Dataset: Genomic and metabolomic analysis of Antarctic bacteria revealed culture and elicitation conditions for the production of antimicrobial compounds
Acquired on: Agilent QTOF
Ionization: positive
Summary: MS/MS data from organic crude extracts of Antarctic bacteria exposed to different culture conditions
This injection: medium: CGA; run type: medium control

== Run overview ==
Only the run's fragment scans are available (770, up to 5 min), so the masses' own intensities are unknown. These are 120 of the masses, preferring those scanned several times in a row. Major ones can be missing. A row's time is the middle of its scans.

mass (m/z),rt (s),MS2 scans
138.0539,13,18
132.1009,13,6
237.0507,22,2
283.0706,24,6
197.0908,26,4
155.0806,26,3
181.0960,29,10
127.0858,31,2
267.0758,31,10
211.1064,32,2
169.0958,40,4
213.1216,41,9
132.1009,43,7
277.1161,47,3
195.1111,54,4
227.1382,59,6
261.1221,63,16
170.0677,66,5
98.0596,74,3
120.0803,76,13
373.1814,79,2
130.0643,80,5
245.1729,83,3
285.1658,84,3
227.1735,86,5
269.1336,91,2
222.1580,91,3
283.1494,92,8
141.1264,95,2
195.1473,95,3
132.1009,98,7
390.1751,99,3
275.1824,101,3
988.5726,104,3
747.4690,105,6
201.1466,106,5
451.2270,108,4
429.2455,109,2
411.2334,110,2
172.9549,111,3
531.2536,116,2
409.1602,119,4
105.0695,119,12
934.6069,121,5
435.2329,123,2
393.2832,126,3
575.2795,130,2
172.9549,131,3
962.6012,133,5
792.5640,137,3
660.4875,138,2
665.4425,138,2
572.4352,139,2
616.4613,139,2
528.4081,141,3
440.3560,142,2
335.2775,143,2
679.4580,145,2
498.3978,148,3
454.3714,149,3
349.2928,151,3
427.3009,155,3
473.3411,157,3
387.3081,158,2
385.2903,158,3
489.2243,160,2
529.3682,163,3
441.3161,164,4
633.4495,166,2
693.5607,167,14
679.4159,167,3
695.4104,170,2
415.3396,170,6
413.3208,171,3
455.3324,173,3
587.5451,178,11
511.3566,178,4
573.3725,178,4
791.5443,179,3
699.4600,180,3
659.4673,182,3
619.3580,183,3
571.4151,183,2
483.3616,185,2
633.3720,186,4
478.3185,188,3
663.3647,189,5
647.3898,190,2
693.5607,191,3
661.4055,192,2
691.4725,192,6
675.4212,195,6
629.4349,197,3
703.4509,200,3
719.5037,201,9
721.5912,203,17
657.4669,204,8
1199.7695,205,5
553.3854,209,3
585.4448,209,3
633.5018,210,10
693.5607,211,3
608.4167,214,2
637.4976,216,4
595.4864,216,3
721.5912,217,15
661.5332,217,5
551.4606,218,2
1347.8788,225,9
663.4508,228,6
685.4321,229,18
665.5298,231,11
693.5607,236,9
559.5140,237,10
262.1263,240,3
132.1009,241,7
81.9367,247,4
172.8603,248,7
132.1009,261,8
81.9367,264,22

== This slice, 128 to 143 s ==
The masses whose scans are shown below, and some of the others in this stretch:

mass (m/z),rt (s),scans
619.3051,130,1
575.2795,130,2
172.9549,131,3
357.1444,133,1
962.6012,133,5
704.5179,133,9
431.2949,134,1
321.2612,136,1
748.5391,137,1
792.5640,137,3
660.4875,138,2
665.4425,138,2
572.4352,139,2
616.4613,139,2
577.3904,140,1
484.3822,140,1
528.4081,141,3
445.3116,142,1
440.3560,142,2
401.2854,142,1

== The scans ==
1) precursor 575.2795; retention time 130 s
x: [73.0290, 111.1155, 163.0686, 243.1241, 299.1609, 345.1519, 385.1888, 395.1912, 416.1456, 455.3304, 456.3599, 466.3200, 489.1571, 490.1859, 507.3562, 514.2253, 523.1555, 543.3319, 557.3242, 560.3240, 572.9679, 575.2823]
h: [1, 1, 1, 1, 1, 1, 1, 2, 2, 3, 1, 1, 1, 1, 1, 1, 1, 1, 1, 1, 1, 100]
Tentative composition C26H43N2O12+. This ion alone may not settle the call.

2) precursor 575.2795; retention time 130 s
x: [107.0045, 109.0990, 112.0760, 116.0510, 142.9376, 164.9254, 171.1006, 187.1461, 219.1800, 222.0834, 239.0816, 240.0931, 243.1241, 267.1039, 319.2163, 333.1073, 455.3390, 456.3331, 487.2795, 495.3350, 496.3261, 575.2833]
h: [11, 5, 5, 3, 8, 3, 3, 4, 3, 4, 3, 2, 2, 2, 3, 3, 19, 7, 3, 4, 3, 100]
Tentative composition C26H43N2O12+. This ion alone may not settle the call.

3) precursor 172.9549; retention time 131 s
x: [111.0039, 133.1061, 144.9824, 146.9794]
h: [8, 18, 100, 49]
Reads as inorganic or metal-containing ion. A better scan would help confirm this.

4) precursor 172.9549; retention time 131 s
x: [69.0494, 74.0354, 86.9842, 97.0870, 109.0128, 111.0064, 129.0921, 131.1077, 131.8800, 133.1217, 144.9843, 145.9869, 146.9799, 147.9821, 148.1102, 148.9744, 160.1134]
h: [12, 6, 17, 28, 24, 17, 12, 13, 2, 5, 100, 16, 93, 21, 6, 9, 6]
Tentative composition C8H3ClK+. Some main peaks are unassigned, so the spectrum may be mixed.

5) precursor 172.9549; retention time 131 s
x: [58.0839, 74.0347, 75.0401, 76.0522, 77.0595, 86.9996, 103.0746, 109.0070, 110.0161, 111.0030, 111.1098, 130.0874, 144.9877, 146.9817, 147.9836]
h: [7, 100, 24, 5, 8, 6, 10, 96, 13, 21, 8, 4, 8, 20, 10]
Reads as inorganic or metal-containing ion. A better scan would help confirm this.

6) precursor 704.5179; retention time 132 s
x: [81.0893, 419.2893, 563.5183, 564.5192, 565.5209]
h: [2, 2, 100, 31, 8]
Tentative composition C34H74NO13+. A better scan would help confirm this.

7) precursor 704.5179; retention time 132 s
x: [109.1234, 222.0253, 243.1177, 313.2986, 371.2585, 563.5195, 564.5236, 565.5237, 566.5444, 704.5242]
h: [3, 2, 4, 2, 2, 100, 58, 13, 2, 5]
Tentative composition C34H74NO13+. A better scan would help confirm this.

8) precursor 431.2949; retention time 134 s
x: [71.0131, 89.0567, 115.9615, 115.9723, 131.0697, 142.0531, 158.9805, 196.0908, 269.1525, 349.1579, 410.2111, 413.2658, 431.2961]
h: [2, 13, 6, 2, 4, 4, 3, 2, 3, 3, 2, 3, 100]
Tentative composition C21H44NaO7+. This ion alone may not settle the call.

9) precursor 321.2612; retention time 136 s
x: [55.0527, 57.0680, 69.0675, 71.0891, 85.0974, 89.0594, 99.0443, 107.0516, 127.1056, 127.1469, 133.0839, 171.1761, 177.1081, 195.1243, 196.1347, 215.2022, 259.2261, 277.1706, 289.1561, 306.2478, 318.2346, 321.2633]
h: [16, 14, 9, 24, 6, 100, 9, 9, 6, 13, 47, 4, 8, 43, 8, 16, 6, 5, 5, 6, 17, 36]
Likely formula C17H36O5 ([M+H]+, ion C17H37O5+). A better scan would help confirm this.
Possible structures for C17H36O5 [M+H]+ (probability): 2-[2-[2-(2-nonoxyethoxy)ethoxy]ethoxy]ethanol, CCCCCCCCCOCCOCCOCCOCCO (31%); 2-[2-[2-[2-(3-methyloctoxy)ethoxy]ethoxy]ethoxy]ethanol, CCCCCC(C)CCOCCOCCOCCOCCO (3%); 2-[2-[2-(2-nonan-2-yloxyethoxy)ethoxy]ethoxy]ethanol, CCCCCCCC(C)OCCOCCOCCOCCO (3%); 2-[2-[2-[2-(6-methyloctoxy)ethoxy]ethoxy]ethoxy]ethanol, CCC(C)CCCCCOCCOCCOCCOCCO (3%); something else (60%)

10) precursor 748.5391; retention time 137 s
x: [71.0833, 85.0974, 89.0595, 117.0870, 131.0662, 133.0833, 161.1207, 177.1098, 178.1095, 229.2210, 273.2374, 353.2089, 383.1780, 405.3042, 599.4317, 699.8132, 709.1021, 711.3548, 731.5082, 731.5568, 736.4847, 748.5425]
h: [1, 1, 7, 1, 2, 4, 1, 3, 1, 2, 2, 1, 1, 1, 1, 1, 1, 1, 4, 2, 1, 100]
Mass differences fit NH3 to 731.5082. Tentatively CCCCCCCCCCOCCOCCOCCOCCOCCOCCOCCOCCOCCOCCOCCOCCOCCO or a related isomer (C36H74O14, [M+NH4]+).

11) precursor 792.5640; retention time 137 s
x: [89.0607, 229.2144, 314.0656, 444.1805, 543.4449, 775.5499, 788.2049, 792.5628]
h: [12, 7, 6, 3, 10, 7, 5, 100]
Tentative composition C38H82NO15+. A better scan would help confirm this.

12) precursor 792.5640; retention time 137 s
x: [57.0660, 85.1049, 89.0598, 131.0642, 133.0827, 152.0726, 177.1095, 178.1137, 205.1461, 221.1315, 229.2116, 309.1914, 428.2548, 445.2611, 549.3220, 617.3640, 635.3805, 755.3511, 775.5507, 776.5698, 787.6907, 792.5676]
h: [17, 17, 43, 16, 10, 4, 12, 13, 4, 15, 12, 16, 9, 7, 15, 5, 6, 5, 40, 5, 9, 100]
Tentative composition C38H82NO15+. A better scan would help confirm this.

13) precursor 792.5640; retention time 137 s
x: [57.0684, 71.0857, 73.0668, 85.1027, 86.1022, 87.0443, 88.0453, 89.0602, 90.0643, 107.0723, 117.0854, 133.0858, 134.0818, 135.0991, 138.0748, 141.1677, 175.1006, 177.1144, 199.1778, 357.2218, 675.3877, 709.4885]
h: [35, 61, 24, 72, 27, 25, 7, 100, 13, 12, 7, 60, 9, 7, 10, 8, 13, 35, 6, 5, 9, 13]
Assigned ions: 357.2218 C26H29O+, 133.0858 C6H13O3+, 89.0602 C4H9O2+, 87.0443 C4H7O2+, 71.0857 C5H11+, 57.0684 C4H9+. The ion is C38H82NO15+. Likely class: Organooxygen compounds.

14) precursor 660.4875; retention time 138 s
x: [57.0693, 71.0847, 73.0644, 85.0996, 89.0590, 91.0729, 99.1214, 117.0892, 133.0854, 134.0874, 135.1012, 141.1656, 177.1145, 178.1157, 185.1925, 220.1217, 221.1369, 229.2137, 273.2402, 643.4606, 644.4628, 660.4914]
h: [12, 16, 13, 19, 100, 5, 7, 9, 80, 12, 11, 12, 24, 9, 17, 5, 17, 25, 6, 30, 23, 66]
The ion is C32H70NO12+.

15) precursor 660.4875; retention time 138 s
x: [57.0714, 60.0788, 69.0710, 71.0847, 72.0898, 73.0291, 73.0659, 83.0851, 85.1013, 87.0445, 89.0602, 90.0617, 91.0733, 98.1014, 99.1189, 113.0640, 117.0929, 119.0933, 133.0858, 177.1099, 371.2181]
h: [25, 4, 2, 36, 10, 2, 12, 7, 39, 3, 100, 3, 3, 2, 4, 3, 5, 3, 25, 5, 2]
Assigned ions: 133.0858 C6H13O3+, 89.0602 C4H9O2+, 85.1013 C6H13+, 83.0851 C6H11+, 73.0659 C4H9O+, 71.0847 C5H11+. Tentatively CCCCCCCCCCOCCOCCOCCOCCOCCOCCOCCOCCOCCOCCOCCO or a related isomer (C32H66O12, [M+NH4]+).

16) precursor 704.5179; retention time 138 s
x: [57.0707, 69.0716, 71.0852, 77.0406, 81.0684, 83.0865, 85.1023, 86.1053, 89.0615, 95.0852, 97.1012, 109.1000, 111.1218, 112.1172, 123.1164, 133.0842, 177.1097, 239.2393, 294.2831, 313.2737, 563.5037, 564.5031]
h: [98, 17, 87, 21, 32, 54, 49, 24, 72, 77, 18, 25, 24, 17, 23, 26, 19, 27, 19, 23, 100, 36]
Lipid: PE 33:1 (C38H74NO8P, [M+H]+).

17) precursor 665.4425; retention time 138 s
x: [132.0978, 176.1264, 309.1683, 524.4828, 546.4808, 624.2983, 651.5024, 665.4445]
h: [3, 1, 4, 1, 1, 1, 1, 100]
Comes out with scan 15, and the two masses fit one molecule, C32H66O12, as [M+NH4]+ there and [M+Na]+ here. So this ion is probably C32H66NaO12+.

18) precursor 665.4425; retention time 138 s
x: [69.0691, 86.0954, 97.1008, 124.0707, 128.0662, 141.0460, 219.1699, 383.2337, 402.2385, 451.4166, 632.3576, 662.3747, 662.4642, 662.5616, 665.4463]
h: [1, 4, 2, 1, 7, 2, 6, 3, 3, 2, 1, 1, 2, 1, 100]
Comes out with scan 15, and the two masses fit one molecule, C32H66O12, as [M+NH4]+ there and [M+Na]+ here. Without that clue: Small ions: 97.1008 C7H13+, 86.0954 C5H12N+, 69.0691 C5H9+.

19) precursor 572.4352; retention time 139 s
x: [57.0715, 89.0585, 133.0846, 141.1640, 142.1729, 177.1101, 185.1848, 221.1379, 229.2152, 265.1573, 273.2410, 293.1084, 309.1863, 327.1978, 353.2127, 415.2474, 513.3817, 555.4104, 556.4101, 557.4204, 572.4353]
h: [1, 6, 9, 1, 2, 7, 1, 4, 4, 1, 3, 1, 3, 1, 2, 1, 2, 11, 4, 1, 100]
Mass differences fit NH3 to 555.4104. Assigned product ions: 555.4104 C28H59O10+, 229.2152 C14H29O2+, 221.1379 C10H21O5+, 177.1101 C8H17O4+, 133.0846 C6H13O3+, 89.0585 C4H9O2+. Tentatively CCCCCCCCCCOCCOCCOCCOCCOCCOCCOCCOCCOCCO or a related isomer (C28H58O10, [M+NH4]+).
Possible structures for C28H58O10 [M+NH4]+ (probability): CCCCCCCCCCOCCOCCOCCOCCOCCOCCOCCOCCOCCO (38%); something else (62%)

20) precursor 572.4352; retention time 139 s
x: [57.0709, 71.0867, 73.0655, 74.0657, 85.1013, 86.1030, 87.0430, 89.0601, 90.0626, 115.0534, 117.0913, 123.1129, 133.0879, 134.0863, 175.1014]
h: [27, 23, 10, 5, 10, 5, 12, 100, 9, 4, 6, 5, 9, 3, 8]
Tentatively CCCCCCCCCCOCCOCCOCCOCCOCCOCCOCCOCCOCCO or a related isomer (C28H58O10, [M+NH4]+).

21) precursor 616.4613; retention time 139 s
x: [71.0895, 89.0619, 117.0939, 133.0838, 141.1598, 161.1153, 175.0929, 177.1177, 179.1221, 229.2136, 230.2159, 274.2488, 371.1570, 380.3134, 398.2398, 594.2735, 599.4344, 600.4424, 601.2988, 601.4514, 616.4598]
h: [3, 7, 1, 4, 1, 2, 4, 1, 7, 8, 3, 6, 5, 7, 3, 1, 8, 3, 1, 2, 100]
Mass differences fit NH3 to 599.4344. Tentative composition C30H66NO11+. A better scan would help confirm this.

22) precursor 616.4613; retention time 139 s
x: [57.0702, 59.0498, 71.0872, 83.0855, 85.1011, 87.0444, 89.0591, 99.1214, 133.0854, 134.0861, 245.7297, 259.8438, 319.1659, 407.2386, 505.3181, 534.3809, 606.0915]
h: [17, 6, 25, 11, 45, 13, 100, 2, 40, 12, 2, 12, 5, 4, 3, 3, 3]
Likely formula C30H62O11 ([M+NH4]+, ion C30H66NO11+).
Possible structures for C30H62O11 [M+NH4]+ (probability): CCCCCCCCCCOCCOCCOCCOCCOCCOCCOCCOCCOCCOCCO (46%); something else (54%)

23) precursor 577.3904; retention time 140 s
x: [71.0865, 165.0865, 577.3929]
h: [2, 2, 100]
Comes out with scan 19, and together they fit one molecule, C28H58O10, as [M+NH4]+ there and [M+Na]+ here. The ion is then C28H58NaO10+.

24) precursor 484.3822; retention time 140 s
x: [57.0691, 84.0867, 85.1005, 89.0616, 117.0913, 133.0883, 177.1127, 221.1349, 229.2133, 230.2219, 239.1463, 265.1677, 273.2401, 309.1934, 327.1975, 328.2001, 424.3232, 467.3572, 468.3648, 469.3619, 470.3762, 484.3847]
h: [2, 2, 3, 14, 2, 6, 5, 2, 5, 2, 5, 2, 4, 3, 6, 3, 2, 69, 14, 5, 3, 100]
Mass differences fit NH3 to 467.3572. Tentatively CCCCCCCCCCOCCOCCOCCOCCOCCOCCOCCO or a related isomer (C24H50O8, [M+NH4]+). Likely class: Organooxygen compounds.

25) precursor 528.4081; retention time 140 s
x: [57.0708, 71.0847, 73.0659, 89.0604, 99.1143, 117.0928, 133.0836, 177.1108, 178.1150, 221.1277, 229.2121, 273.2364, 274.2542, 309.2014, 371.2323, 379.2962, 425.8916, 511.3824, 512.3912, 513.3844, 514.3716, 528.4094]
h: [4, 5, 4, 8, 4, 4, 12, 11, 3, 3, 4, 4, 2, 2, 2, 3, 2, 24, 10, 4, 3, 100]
Mass differences fit NH3 to 511.3824. Tentatively CCCCCCCCCCOCCOCCOCCOCCOCCOCCOCCOCCO or a related isomer (C26H54O9, [M+NH4]+). A better scan would help confirm this.

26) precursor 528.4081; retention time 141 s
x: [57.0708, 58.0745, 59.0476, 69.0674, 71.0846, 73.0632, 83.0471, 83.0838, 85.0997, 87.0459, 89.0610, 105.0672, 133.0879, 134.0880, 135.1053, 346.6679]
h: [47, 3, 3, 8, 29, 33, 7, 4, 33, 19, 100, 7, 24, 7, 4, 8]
The ion is C26H58NO9+.

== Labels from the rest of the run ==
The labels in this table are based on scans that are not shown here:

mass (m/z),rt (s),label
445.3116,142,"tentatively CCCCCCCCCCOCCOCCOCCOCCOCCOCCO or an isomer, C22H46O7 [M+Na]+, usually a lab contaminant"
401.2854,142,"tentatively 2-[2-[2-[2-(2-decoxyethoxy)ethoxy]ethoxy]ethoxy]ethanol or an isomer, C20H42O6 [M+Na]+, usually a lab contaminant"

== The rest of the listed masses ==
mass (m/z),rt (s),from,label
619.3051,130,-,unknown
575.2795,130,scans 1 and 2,tentatively C26H43N2O12+
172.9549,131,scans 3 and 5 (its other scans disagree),probably an inorganic or metal-containing ion
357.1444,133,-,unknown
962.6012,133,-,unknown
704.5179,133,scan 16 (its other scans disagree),"PE 33:1, C38H74NO8P [M+H]+"
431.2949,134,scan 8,tentatively C21H44NaO7+
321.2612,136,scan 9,probably C17H36O5 [M+H]+
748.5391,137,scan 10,"tentatively CCCCCCCCCCOCCOCCOCCOCCOCCOCCOCCOCCOCCOCCOCCOCCOCCO or an isomer, C36H74O14 [M+NH4]+, usually a lab contaminant"
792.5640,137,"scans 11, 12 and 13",tentatively C38H82NO15+
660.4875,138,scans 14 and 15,"tentatively CCCCCCCCCCOCCOCCOCCOCCOCCOCCOCCOCCOCCOCCOCCO or an isomer, C32H66O12 [M+NH4]+, usually a lab contaminant"
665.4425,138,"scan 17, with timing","probably [M+Na]+ of the molecule that gives 660.4875 (tentatively CCCCCCCCCCOCCOCCOCCOCCOCCOCCOCCOCCOCCOCCOCCO or an isomer), usually a lab contaminant"
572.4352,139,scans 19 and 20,"tentatively CCCCCCCCCCOCCOCCOCCOCCOCCOCCOCCOCCOCCO or an isomer, C28H58O10 [M+NH4]+, usually a lab contaminant"
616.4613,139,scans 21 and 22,"probably C30H62O11 [M+NH4]+, in a PEG-type series, so probably a contaminant"
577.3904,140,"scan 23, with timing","probably [M+Na]+ of the molecule that gives 572.4352 (tentatively CCCCCCCCCCOCCOCCOCCOCCOCCOCCOCCOCCOCCO or an isomer), usually a lab contaminant"
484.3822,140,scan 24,"tentatively CCCCCCCCCCOCCOCCOCCOCCOCCOCCOCCO or an isomer, C24H50O8 [M+NH4]+, usually a lab contaminant"
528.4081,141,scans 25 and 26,"tentatively CCCCCCCCCCOCCOCCOCCOCCOCCOCCOCCOCCO or an isomer, C26H54O9 [M+NH4]+, usually a lab contaminant"
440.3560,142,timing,"probably [M+NH4]+ of the molecule that gives 445.3116 (tentatively CCCCCCCCCCOCCOCCOCCOCCOCCOCCO or an isomer), usually a lab contaminant"

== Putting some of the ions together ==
- At 138 s, 2 masses probably come from one molecule, tentatively CCCCCCCCCCOCCOCCOCCOCCOCCOCCOCCOCCOCCOCCOCCO or an isomer (C32H66O12), usually a lab contaminant: 660.4875 [M+NH4]+ and 665.4425 [M+Na]+.
- At 139 s, 2 masses probably come from one molecule, tentatively CCCCCCCCCCOCCOCCOCCOCCOCCOCCOCCOCCOCCO or an isomer (C28H58O10), usually a lab contaminant: 572.4352 [M+NH4]+ and 577.3904 [M+Na]+.
- At 142 s, 2 masses probably come from one molecule, tentatively CCCCCCCCCCOCCOCCOCCOCCOCCOCCO or an isomer (C22H46O7), usually a lab contaminant: 445.3116 [M+Na]+ and 440.3560 [M+NH4]+.